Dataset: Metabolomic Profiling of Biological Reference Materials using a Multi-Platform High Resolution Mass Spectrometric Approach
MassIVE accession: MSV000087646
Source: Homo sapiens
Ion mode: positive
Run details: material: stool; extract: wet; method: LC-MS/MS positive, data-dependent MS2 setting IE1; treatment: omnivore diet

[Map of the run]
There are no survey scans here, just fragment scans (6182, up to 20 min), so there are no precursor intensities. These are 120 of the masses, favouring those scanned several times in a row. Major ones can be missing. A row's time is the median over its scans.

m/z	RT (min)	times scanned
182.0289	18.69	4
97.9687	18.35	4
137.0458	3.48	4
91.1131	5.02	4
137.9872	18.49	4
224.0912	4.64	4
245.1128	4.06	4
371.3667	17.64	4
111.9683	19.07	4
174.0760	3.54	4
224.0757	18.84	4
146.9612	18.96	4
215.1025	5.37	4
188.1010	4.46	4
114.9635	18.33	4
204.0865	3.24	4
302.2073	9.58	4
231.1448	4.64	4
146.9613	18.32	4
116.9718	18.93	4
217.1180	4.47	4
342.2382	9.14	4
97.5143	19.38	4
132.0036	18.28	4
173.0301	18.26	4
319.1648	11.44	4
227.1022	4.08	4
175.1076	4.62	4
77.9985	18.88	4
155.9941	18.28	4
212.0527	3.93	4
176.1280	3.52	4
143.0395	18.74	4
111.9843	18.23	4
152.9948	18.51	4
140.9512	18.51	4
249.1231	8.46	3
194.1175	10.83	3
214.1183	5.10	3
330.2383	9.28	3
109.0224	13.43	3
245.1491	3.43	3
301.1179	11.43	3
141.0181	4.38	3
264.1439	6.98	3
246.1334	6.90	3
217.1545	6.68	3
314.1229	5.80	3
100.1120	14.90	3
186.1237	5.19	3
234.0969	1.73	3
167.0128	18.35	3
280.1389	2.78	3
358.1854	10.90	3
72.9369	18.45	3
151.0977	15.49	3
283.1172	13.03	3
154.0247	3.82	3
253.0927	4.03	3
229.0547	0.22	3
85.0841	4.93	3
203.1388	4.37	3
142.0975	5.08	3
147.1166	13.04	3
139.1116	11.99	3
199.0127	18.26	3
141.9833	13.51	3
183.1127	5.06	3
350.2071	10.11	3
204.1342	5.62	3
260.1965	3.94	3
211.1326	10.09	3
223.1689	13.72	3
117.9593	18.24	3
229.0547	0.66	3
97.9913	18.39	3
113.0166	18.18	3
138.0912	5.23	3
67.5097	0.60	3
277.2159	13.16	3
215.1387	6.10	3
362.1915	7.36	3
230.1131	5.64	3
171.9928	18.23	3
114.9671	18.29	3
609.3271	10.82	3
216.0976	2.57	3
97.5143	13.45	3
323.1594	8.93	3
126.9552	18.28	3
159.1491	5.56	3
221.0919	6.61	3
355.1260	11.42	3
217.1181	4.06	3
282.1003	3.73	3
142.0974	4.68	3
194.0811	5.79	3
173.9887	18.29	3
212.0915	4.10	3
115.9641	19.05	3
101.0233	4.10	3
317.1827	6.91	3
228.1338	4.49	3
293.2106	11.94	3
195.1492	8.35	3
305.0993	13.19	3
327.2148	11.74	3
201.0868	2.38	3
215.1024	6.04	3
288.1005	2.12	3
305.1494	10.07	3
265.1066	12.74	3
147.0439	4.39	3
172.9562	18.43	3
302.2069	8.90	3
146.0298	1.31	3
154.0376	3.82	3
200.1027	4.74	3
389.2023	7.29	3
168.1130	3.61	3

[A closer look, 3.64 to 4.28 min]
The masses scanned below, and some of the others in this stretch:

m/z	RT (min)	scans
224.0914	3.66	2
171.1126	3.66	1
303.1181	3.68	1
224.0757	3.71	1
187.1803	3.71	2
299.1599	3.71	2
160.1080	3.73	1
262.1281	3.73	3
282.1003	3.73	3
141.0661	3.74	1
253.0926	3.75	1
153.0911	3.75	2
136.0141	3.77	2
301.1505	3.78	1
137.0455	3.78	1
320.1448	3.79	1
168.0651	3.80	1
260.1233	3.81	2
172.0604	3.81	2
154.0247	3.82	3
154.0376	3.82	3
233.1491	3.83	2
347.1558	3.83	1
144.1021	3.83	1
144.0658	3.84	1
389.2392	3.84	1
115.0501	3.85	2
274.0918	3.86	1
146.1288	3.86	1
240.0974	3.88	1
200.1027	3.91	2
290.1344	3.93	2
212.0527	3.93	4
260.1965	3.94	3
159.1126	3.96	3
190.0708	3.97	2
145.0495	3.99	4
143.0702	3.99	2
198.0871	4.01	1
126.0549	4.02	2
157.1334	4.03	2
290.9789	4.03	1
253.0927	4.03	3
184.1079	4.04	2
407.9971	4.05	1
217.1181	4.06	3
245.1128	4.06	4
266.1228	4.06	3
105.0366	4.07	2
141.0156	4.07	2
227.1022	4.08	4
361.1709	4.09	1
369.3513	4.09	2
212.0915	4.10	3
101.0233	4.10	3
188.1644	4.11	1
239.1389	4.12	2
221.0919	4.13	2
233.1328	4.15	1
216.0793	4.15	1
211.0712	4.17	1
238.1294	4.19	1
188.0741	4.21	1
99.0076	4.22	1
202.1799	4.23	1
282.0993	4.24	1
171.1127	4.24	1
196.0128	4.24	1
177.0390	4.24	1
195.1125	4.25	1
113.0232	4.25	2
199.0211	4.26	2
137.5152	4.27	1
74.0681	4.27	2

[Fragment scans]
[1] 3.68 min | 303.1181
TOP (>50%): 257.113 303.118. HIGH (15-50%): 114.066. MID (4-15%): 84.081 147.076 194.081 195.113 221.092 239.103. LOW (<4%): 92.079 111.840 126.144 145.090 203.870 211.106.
Likely formula C12H18N2O7 ([M+H]+, ion C12H19N2O7+). Estimated probability 0.83.
Possible structures for C12H18N2O7 [M+H]+ (probability):
  NC(CCCCN1C(=O)CC(O)(CC(=O)O)C1=O)C(=O)O 8%
  6-amino-4-(2-amino-2-carboxyethyl)-5-oxonon-3-enedioic acid, NC(CC(=CCC(=O)O)C(=O)C(N)CCC(=O)O)C(=O)O 4%
  NC(CCCCNC(=O)CC(=CC(=O)O)C(=O)O)C(=O)O (in silico) 4%
  NC(CCCCNC(=O)C(=CC(=O)O)CC(=O)O)C(=O)O (in silico) 3%
  not listed 81%
Annotated peaks:
  84.081 C5H10N+
  147.076 C5H11N2O3+
  194.081 C10H12NO3+
  195.113 C10H15N2O2+
  221.092 C11H13N2O3+
  239.103 C11H15N2O4+ loss of CH2O2 + H2O
  257.113 C11H17N2O5+ loss of CH2O2
  303.118 C12H19N2O7+ precursor

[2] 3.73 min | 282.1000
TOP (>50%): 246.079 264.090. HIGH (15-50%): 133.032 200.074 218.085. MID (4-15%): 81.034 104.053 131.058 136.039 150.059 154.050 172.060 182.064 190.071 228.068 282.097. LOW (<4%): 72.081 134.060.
Likely formula C10H19NO6S ([M+H]+, ion C10H20NO6S+). Estimated probability 0.97. Class: Carboxylic acids and derivatives.
Possible structures for C10H19NO6S [M+H]+ (probability):
  CSCCC(NC(=O)C(O)CC(O)CO)C(=O)O (in silico) 6%
  CSCCC(NCC(=O)C(O)C(O)CO)C(=O)O 5%
  not listed 89%
Annotated peaks:
  81.034 C5H5O+
  104.053 C4H10NS+
  133.032 C5H9O2S+
  136.039 C7H6NO2+
  150.059 C5H12NO2S+
  154.050 C7H8NO3+
  172.060 C7H10NO4+
  182.064 C9H12NOS+
  190.071 C7H12NO5+ loss of C3H8OS
  200.074 C9H14NO2S+
  218.085 C9H16NO3S+ loss of CH2O2 + H2O
  228.068 C10H14NO3S+ loss of 3 H2O
  246.079 C10H16NO4S+ loss of 2 H2O
  264.090 C10H18NO5S+ loss of H2O
  282.097 C10H20NO6S+ precursor

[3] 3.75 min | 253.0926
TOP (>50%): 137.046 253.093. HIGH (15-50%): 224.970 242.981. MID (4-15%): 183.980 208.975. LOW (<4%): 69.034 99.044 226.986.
Likely formula C10H12N4O4 ([M+H]+, ion C10H13N4O4+). Estimated probability 0.91.
Possible structures for C10H12N4O4 [M+H]+ (probability):
  O=c1[nH]cnc2c1ncn2C1COC(CO)C1O 10%
  Deoxyinosine, O=c1[nH]cnc2c1ncn2C1CC(O)C(CO)O1 4%
  not listed 86%
Annotated peaks:
  137.046 C5H5N4O+
  253.093 C10H13N4O4+ precursor

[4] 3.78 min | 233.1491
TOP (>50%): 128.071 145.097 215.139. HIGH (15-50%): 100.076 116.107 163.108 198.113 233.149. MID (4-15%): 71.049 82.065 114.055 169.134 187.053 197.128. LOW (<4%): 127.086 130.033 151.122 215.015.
Ion formula C10H21N2O4+; adduct and structure open. Estimated probability 1.00.
Annotated peaks:
  71.049 C4H7O+
  82.065 C5H8N+
  100.076 C5H10NO+
  114.055 C5H8NO2+
  116.107 C6H14NO+
  128.071 C6H10NO2+
  145.097 C6H13N2O2+ loss of C4H8O2
  163.108 C6H15N2O3+ loss of C4H6O
  169.134 C9H17N2O+ loss of CH2O2 + H2O
  197.128 C10H17N2O2+ loss of 2 H2O
  198.113 C10H16NO3+ loss of H2O + NH3
  215.139 C10H19N2O3+ loss of H2O
  233.149 C10H21N2O4+ precursor

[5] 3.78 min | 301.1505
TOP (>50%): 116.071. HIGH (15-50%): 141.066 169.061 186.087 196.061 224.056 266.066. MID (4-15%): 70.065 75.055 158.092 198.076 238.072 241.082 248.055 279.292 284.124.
Likely formula C12H20N4O5 ([M+H]+, ion C12H21N4O5+). Estimated probability 1.00.
Annotated peaks:
  70.065 C4H8N+
  75.055 C2H7N2O+
  116.071 C5H10NO2+
  141.066 C6H9N2O2+
  158.092 C6H12N3O2+
  169.061 C7H9N2O3+
  186.087 C7H12N3O3+
  196.061 C9H10NO4+
  198.076 C9H12NO4+
  241.082 C10H13N2O5+ loss of C2H8N2
  284.124 C12H18N3O5+ loss of NH3

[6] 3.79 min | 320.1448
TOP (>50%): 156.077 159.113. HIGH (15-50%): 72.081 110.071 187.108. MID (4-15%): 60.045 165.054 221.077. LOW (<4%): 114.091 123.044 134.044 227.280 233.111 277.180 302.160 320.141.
Likely formula C12H21N3O7 ([M+H]+, ion C12H22N3O7+). Estimated probability 0.98.
Possible structures for C12H21N3O7 [M+H]+ (probability):
  Ser-Val-Asp, CC(C)C(NC(=O)C(N)CO)C(=O)NC(CC(=O)O)C(=O)O 44%
  not listed 56%
Annotated peaks:
  60.045 C2H6NO+
  72.081 C4H10N+
  110.071 C5H8N3+
  156.077 C6H10N3O2+
  159.113 C7H15N2O2+
  165.054 C9H9O3+
  187.108 C8H15N2O3+
  221.077 C7H13N2O6+ loss of C5H9NO

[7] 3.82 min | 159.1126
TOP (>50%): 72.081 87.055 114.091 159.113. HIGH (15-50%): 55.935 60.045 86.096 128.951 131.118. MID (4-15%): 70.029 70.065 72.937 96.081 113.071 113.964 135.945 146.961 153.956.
Ion formula C7H15N2O2+; adduct and structure open. Estimated probability 0.99.
Annotated peaks:
  60.045 C2H6NO+ loss of C5H9NO
  70.029 C3H4NO+ loss of C4H11NO
  70.065 C4H8N+ loss of C3H7NO2
  72.081 C4H10N+ loss of C3H5NO2
  86.096 C5H12N+ loss of C2H3NO2
  87.055 C3H7N2O+ loss of C4H8O
  96.081 C6H10N+ loss of CH5NO2
  113.071 C5H9N2O+ loss of C2H6O
  114.091 C6H12NO+ loss of CH3NO
  131.118 C6H15N2O+ loss of CO
  159.113 C7H15N2O2+ precursor

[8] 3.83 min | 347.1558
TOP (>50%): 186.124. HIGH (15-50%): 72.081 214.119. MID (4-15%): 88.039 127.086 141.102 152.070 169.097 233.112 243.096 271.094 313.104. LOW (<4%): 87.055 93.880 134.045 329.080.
Tentatively Asn-Val-Asp, CC(C)C(NC(=O)C(N)CC(N)=O)C(=O)NC(CC(=O)O)C(=O)O or a related isomer (C13H22N4O7, [M+H]+). Estimated probability 0.64. Class: Polypeptides.
Annotated peaks:
  72.081 C4H10N+
  88.039 C3H6NO2+
  127.086 C6H11N2O+
  141.102 C7H13N2O+
  152.070 C8H10NO2+
  169.097 C8H13N2O2+
  186.124 C8H16N3O2+
  214.119 C9H16N3O3+

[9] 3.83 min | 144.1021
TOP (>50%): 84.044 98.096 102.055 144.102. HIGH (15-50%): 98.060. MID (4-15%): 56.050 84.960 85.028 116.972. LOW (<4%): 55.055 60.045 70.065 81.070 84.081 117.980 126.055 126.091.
Best ion formula, uncertain: C7H14NO2+. A better scan would help confirm this. Estimated probability 0.76.
Annotated peaks:
  56.050 C3H6N+ loss of C4H8O2
  84.044 C4H6NO+ loss of C3H8O
  85.028 C4H5O2+ loss of C3H9N
  98.060 C5H8NO+ loss of C2H6O
  98.096 C6H12N+ loss of CH2O2
  102.055 C4H8NO2+ loss of C3H6
  144.102 C7H14NO2+ precursor

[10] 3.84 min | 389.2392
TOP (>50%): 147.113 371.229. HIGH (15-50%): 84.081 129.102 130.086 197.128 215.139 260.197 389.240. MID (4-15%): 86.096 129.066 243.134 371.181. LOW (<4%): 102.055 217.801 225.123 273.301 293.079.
Likely formula C17H32N4O6 ([M+H]+, ion C17H33N4O6+). Estimated probability 0.99.
Possible structures for C17H32N4O6 [M+H]+ (probability):
  glutamylleucyllysine, CC(C)CC(NC(=O)C(N)CCC(=O)O)C(=O)NC(CCCCN)C(=O)O 8%
  glutamylisoleucyllysine, CCC(C)C(NC(=O)C(N)CCC(=O)O)C(=O)NC(CCCCN)C(=O)O 3%
  not listed 89%
Annotated peaks:
  84.081 C5H10N+
  86.096 C5H12N+
  129.066 C5H9N2O2+
  129.102 C6H13N2O+
  130.086 C6H12NO2+
  147.113 C6H15N2O2+
  197.128 C10H17N2O2+
  215.139 C10H19N2O3+
  243.134 C11H19N2O4+
  260.197 C12H26N3O3+
  371.229 C17H31N4O5+ loss of H2O
  389.240 C17H33N4O6+ precursor

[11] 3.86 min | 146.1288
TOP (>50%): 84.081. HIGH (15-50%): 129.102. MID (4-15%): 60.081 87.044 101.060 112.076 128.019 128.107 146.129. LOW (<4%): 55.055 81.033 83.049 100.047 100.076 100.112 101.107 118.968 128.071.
Likely formula C6H15N3O ([M+H]+, ion C6H16N3O+). Estimated probability 0.97. Class: Carboxylic acids and derivatives.
Possible structures for C6H15N3O [M+H]+ (probability):
  Lysinamide, NCCCCC(N)C(N)=O 48%
  not listed 52%
Annotated peaks:
  60.081 C3H10N+ loss of C3H6N2O
  84.081 C5H10N+ loss of CH6N2O
  129.102 C6H13N2O+ loss of NH3
  146.129 C6H16N3O+ precursor

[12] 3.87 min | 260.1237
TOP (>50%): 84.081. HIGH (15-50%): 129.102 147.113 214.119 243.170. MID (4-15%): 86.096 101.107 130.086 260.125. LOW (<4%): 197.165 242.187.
Ion formula C10H18N3O5+; adduct and structure open. Estimated probability 0.99.
Annotated peaks:
  84.081 C5H10N+
  86.096 C5H12N+
  101.107 C5H13N2+
  129.102 C6H13N2O+
  130.086 C6H12NO2+
  147.113 C6H15N2O2+
  214.119 C9H16N3O3+ loss of CH2O2
  260.125 C10H18N3O5+ precursor

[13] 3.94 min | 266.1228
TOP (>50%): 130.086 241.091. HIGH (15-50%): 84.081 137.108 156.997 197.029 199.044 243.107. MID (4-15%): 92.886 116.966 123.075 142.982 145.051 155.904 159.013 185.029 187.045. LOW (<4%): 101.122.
By mass alone: 145.051 C7H5N4+, 130.086 C6H12NO2+, 84.081 C5H10N+.

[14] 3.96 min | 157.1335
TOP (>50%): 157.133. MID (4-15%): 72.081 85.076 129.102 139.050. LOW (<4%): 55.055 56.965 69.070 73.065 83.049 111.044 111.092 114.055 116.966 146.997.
Likely formula C8H16N2O ([M+H]+, ion C8H17N2O+). Estimated probability 0.92.
Annotated peaks:
  55.055 C4H7+
  69.070 C5H9+ loss of C3H8N2O
  72.081 C4H10N+ loss of C4H7NO
  73.065 C4H9O+ loss of C4H8N2
  83.049 C5H7O+ loss of C3H10N2
  85.076 C4H9N2+ loss of C4H8O
  111.092 C6H11N2+ loss of C2H6O
  129.102 C6H13N2O+ loss of C2H4
  157.133 C8H17N2O+ precursor

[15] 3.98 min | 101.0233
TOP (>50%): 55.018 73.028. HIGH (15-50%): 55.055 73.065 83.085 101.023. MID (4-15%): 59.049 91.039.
Ion formula C4H5O3+; adduct and structure open. Estimated probability 1.00.
Annotated peaks:
  55.018 C3H3O+ loss of CH2O2
  73.028 C3H5O2+ loss of CO
  101.023 C4H5O3+ precursor

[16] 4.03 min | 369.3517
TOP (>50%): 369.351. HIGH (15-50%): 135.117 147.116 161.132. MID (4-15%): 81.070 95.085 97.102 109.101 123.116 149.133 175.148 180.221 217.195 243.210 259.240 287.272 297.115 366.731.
Ion formula C27H45+; adduct and structure open. Estimated probability 0.99.
Annotated peaks:
  81.070 C6H9+
  95.085 C7H11+
  97.102 C7H13+
  109.101 C8H13+
  123.116 C9H15+
  135.117 C10H15+
  147.116 C11H15+
  149.133 C11H17+
  161.132 C12H17+
  175.148 C13H19+
  217.195 C16H25+
  243.210 C18H27+
  287.272 C21H35+ loss of C6H10
  369.351 C27H45+ precursor

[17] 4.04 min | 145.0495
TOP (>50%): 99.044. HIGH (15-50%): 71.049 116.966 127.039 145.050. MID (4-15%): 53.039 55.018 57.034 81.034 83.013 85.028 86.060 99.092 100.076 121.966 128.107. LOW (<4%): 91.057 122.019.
Ion formula C6H9O4+; adduct and structure open. Estimated probability 1.00.
Annotated peaks:
  53.039 C4H5+ loss of C2H4O4
  55.018 C3H3O+ loss of C3H6O3
  57.034 C3H5O+ loss of C3H4O3
  71.049 C4H7O+ loss of C2H2O3
  81.034 C5H5O+ loss of CH2O2 + H2O
  83.013 C4H3O2+ loss of C2H6O2
  85.028 C4H5O2+ loss of C2H4O2
  99.044 C5H7O2+ loss of CH2O2
  127.039 C6H7O3+ loss of H2O
  145.050 C6H9O4+ precursor

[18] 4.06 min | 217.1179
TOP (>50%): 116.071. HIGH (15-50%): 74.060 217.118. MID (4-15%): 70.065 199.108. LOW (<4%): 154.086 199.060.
Neutral formula C9H16N2O4 ([M+H]+); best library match H-thr-pro-oh, SMILES CC(O)C(N)C(=O)N1CCCC1C(=O)O.
Annotated peaks:
  70.065 C4H8N+ pyrrolinium (proline/pyrrolidine immonium)
  74.060 C3H8NO+
  116.071 C5H10NO2+
  154.086 C8H12NO2+ loss of CH5NO2
  199.108 C9H15N2O3+ loss of H2O
  217.118 C9H17N2O4+ precursor

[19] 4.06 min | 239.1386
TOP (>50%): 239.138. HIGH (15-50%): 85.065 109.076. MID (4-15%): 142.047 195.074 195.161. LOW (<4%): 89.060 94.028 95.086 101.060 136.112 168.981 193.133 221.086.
Likely formula C12H18N2O3 ([M+H]+, ion C12H19N2O3+). Estimated probability 0.71.
Annotated peaks:
  85.065 C5H9O+
  95.086 C7H11+
  101.060 C5H9O2+
  109.076 C6H9N2+
  136.112 C9H14N+
  193.133 C11H17N2O+ loss of CH2O2
  239.138 C12H19N2O3+ precursor

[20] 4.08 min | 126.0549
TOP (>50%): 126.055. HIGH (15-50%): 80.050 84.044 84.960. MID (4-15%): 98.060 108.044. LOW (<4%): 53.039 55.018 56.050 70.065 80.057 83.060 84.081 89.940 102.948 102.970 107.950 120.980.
Ion formula C6H8NO2+; adduct and structure open. Estimated probability 0.95.
Annotated peaks:
  53.039 C4H5+ loss of C2H3NO2
  55.018 C3H3O+ loss of C3H5NO
  56.050 C3H6N+ loss of C3H2O2
  70.065 C4H8N+ loss of C2O2
  80.050 C5H6N+ loss of CH2O2
  84.044 C4H6NO+ loss of C2H2O
  98.060 C5H8NO+ loss of CO
  108.044 C6H6NO+ loss of H2O
  126.055 C6H8NO2+ precursor

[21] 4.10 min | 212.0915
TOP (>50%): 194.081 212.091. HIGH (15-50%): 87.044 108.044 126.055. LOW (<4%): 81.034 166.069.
Ion formula C10H14NO4+; adduct and structure open. Estimated probability 0.99.
Possible structures for C10H13NO4 [M+H]+ (probability):
  4-[2-formyl-5-(hydroxymethyl)pyrrol-1-yl]butanoic acid, O=Cc1ccc(CO)n1CCCC(=O)O 16%
  4-[5-hydroxy-2-(hydroxymethyl)pyridin-1-ium-1-yl]butanoate, O=C([O-])CCC[n+]1cc(O)ccc1CO 8%
  4-(3-hydroxy-2-methyl-4-oxo-1-pyridinyl)butanoic acid, Cc1c(O)c(=O)ccn1CCCC(=O)O 3%
  not listed 73%
Annotated peaks:
  87.044 C4H7O2+
  108.044 C6H6NO+
  126.055 C6H8NO2+ loss of C4H6O2
  194.081 C10H12NO3+ loss of H2O
  212.091 C10H14NO4+ precursor

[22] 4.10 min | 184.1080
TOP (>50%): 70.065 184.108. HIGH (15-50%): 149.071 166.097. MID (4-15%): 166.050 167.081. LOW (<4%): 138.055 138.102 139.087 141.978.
Ion formula C8H14N3O2+; adduct and structure open. Estimated probability 1.00.
Annotated peaks:
  70.065 C4H8N+
  139.087 C7H11N2O+ loss of CH3NO
  149.071 C8H9N2O+ loss of H2O + NH3
  166.097 C8H12N3O+ loss of H2O
  167.081 C8H11N2O2+ loss of NH3
  184.108 C8H14N3O2+ precursor

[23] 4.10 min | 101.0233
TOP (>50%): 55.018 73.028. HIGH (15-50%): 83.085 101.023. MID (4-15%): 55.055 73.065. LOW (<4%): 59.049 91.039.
Ion formula C4H5O3+; adduct and structure open. Estimated probability 1.00.
Annotated peaks:
  55.018 C3H3O+ loss of CH2O2
  73.028 C3H5O2+ loss of CO
  101.023 C4H5O3+ precursor

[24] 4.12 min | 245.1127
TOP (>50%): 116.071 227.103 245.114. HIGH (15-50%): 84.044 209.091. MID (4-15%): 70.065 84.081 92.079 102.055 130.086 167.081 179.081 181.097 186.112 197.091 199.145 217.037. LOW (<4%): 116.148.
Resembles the [M+H]+ spectrum of gamma-Glutamylhydroxyproline (NC(CCC(=O)N1CC(O)CC1C(=O)O)C(=O)O, m/z 261.1081); the precursor differs by -O. That gives C10H16N2O5 ([M+H]+). Treat the relationship as a lead only.
Annotated peaks:
  70.065 C4H8N+
  84.044 C4H6NO+
  84.081 C5H10N+
  102.055 C4H8NO2+
  116.071 C5H10NO2+
  130.086 C6H12NO2+
  181.097 C9H13N2O2+ loss of CH2O2 + H2O
  197.091 C9H13N2O3+ loss of CH4O2
  209.091 C10H13N2O3+ loss of 2 H2O
  227.103 C10H15N2O4+ loss of H2O
  245.114 C10H17N2O5+ precursor

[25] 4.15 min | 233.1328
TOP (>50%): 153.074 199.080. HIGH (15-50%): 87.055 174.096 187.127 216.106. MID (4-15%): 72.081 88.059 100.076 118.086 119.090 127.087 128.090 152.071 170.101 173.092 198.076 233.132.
Ion formula C9H18N3O4+; adduct and structure open. What was isolated is the M+1 isotope of that ion.

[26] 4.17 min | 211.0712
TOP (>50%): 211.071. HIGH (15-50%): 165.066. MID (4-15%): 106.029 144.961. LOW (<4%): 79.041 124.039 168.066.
Tentatively 2-hydroxy-3-(pyridine-3-carbonylamino)propanoic acid, O=C(NCC(O)C(=O)O)c1cccnc1 (C9H10N2O4, [M+H]+). Estimated probability 0.64.
Possible structures for C9H10N2O4 [M+H]+ (probability):
  2-hydroxy-3-(pyridine-3-carbonylamino)propanoic acid, O=C(NCC(O)C(=O)O)c1cccnc1 64%
  not listed 36%
Annotated peaks:
  106.029 C6H4NO+
  124.039 C6H6NO2+ loss of C3H5NO2
  165.066 C8H9N2O2+ loss of CH2O2
  168.066 C8H10NO3+ loss of HNCO
  211.071 C9H11N2O4+ precursor

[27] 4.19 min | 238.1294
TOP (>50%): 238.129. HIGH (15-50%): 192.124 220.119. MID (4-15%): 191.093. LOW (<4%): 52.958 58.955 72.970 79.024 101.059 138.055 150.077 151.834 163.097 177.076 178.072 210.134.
Formula only (level 4): C10H15N5O2, [M+H]+.
Annotated peaks:
  101.059 C5H9O2+
  138.055 C7H8NO2+
  150.077 C6H8N5+ loss of C4H8O2
  178.072 C7H8N5O+ loss of C3H8O
  191.093 C9H11N4O+ loss of CH5NO
  192.124 C9H14N5+ loss of CH2O2
  210.134 C9H16N5O+ loss of CO
  220.119 C10H14N5O+ loss of H2O
  238.129 C10H16N5O2+ precursor

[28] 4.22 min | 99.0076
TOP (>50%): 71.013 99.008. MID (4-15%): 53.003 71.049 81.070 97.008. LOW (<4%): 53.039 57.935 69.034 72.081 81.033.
Ion formula C4H3O3+; adduct and structure open. Estimated probability 1.00.
Possible structures (probability):
  Fumaric acid, O=C(O)C=CC(=O)O as [M+H-H2O]+ 44%
  3-methylideneoxetane-2,4-dione, C=C1C(=O)OC1=O as [M+H]+ 9%
  not listed 47%
Annotated peaks:
  53.003 C3HO+ loss of CH2O2
  71.013 C3H3O2+ loss of CO
  99.008 C4H3O3+ precursor

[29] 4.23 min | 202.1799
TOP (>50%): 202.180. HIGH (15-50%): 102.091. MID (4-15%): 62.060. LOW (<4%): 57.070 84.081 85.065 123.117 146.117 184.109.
Putatively 4-Hydroxy-1-(2-hydroxyethyl)-2,2,6,6-tetramethylpiperidine (C11H23NO2, [M+H]+): C1C(O)CC(C)(C)N(CCO)C1(C)C.
Annotated peaks:
  62.060 C2H8NO+
  84.081 C5H10N+ tetrahydropyridinium (piperidine type)
  85.065 C5H9O+
  102.091 C5H12NO+
  123.117 C9H15+
  146.117 C7H16NO2+ loss of C4H8
  202.180 C11H24NO2+ precursor

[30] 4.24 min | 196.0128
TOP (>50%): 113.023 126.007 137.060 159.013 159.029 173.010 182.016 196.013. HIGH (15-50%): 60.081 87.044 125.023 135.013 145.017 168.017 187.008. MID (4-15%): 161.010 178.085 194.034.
Losses from the precursor: CO to 168.017.

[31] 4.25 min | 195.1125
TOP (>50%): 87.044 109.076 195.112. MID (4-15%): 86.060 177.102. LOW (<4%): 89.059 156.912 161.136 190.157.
Ion formula C10H15N2O2+; adduct and structure open. Estimated probability 1.00.
Annotated peaks:
  86.060 C4H8NO+
  87.044 C4H7O2+
  109.076 C6H9N2+ loss of C4H6O2
  177.102 C10H13N2O+ loss of H2O
  195.112 C10H15N2O2+ precursor

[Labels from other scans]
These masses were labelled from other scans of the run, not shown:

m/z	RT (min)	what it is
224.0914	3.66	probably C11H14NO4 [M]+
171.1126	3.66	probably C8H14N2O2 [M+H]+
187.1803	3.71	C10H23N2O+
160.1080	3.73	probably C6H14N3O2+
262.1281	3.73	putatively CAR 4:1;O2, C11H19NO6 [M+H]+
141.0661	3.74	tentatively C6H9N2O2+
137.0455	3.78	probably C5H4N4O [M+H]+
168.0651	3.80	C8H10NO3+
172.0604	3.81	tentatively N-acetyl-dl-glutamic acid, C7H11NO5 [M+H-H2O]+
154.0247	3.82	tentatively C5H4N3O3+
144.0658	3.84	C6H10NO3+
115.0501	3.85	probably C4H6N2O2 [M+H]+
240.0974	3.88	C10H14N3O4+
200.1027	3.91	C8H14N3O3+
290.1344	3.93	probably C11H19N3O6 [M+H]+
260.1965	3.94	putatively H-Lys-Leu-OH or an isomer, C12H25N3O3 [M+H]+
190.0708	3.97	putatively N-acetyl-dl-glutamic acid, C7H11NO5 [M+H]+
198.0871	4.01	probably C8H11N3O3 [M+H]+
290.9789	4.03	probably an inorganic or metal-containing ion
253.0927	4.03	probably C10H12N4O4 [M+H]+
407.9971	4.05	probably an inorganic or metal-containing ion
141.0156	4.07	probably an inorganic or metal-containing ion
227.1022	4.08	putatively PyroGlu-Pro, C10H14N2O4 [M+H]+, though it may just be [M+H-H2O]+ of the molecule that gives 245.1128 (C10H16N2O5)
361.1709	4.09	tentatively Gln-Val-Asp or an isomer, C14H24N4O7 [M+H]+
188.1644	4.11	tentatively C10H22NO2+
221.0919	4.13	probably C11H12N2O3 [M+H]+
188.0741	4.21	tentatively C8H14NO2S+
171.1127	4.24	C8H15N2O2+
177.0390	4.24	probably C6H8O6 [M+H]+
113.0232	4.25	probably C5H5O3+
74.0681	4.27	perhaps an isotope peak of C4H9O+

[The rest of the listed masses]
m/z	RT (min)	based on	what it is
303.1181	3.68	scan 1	probably C12H18N2O7 [M+H]+
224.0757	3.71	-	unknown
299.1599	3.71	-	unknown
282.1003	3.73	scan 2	probably C10H19NO6S [M+H]+
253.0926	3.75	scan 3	probably C10H12N4O4 [M+H]+
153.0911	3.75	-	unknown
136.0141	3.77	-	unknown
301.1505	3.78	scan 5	probably C12H20N4O5 [M+H]+
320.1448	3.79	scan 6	probably C12H21N3O7 [M+H]+
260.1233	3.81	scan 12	C10H18N3O5+
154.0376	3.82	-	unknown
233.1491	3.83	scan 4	C10H21N2O4+
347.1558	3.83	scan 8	tentatively Asn-Val-Asp or an isomer, C13H22N4O7 [M+H]+
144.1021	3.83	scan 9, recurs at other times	tentatively C7H14NO2+ (perhaps background, or a peak's tail)
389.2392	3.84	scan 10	probably C17H32N4O6 [M+H]+
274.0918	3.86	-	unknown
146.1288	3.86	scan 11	probably C6H15N3O [M+H]+
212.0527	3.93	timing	probably [M+Na]+ of the molecule that gives 190.0708 (putatively N-acetyl-dl-glutamic acid)
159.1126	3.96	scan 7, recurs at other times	C7H15N2O2+ (perhaps background, or a peak's tail)
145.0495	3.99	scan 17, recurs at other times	C6H9O4+ (perhaps background, or a peak's tail)
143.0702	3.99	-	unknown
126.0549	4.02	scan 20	C6H8NO2+
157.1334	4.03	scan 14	probably C8H16N2O [M+H]+
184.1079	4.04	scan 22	C8H14N3O2+
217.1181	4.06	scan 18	putatively H-thr-pro-oh, C9H16N2O4 [M+H]+
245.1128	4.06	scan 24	probably C10H16N2O5 [M+H]+
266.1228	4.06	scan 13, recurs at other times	unknown (perhaps background, or a peak's tail)
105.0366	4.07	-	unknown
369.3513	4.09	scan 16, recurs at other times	C27H45+ (perhaps background, or a peak's tail)
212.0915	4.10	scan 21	C10H14NO4+
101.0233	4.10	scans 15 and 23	C4H5O3+
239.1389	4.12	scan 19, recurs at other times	probably C12H18N2O3 [M+H]+ (perhaps background, or a peak's tail)
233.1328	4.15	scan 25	perhaps an isotope peak of C9H18N3O4+
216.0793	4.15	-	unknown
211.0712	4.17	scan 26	tentatively 2-hydroxy-3-(pyridine-3-carbonylamino)propanoic acid, C9H10N2O4 [M+H]+
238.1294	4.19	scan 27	probably C10H15N5O2 [M+H]+
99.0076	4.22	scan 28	C4H3O3+
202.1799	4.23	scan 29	putatively 4-Hydroxy-1-(2-hydroxyethyl)-2,2,6,6-tetramethylpiperidine, C11H23NO2 [M+H]+, usually a lab contaminant
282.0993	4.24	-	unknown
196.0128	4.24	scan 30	unknown
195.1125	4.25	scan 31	C10H15N2O2+
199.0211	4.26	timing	probably [M+Na]+ of the molecule that gives 177.0390 (C6H8O6)
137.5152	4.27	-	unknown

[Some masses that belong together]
- At 3.97 min, 2 masses probably come from one molecule, putatively N-acetyl-dl-glutamic acid (C7H11NO5): 190.0708 [M+H]+ and 212.0527 [M+Na]+.
- At 4.24 min, 2 masses probably come from one molecule, C6H8O6: 177.0390 [M+H]+ and 199.0211 [M+Na]+.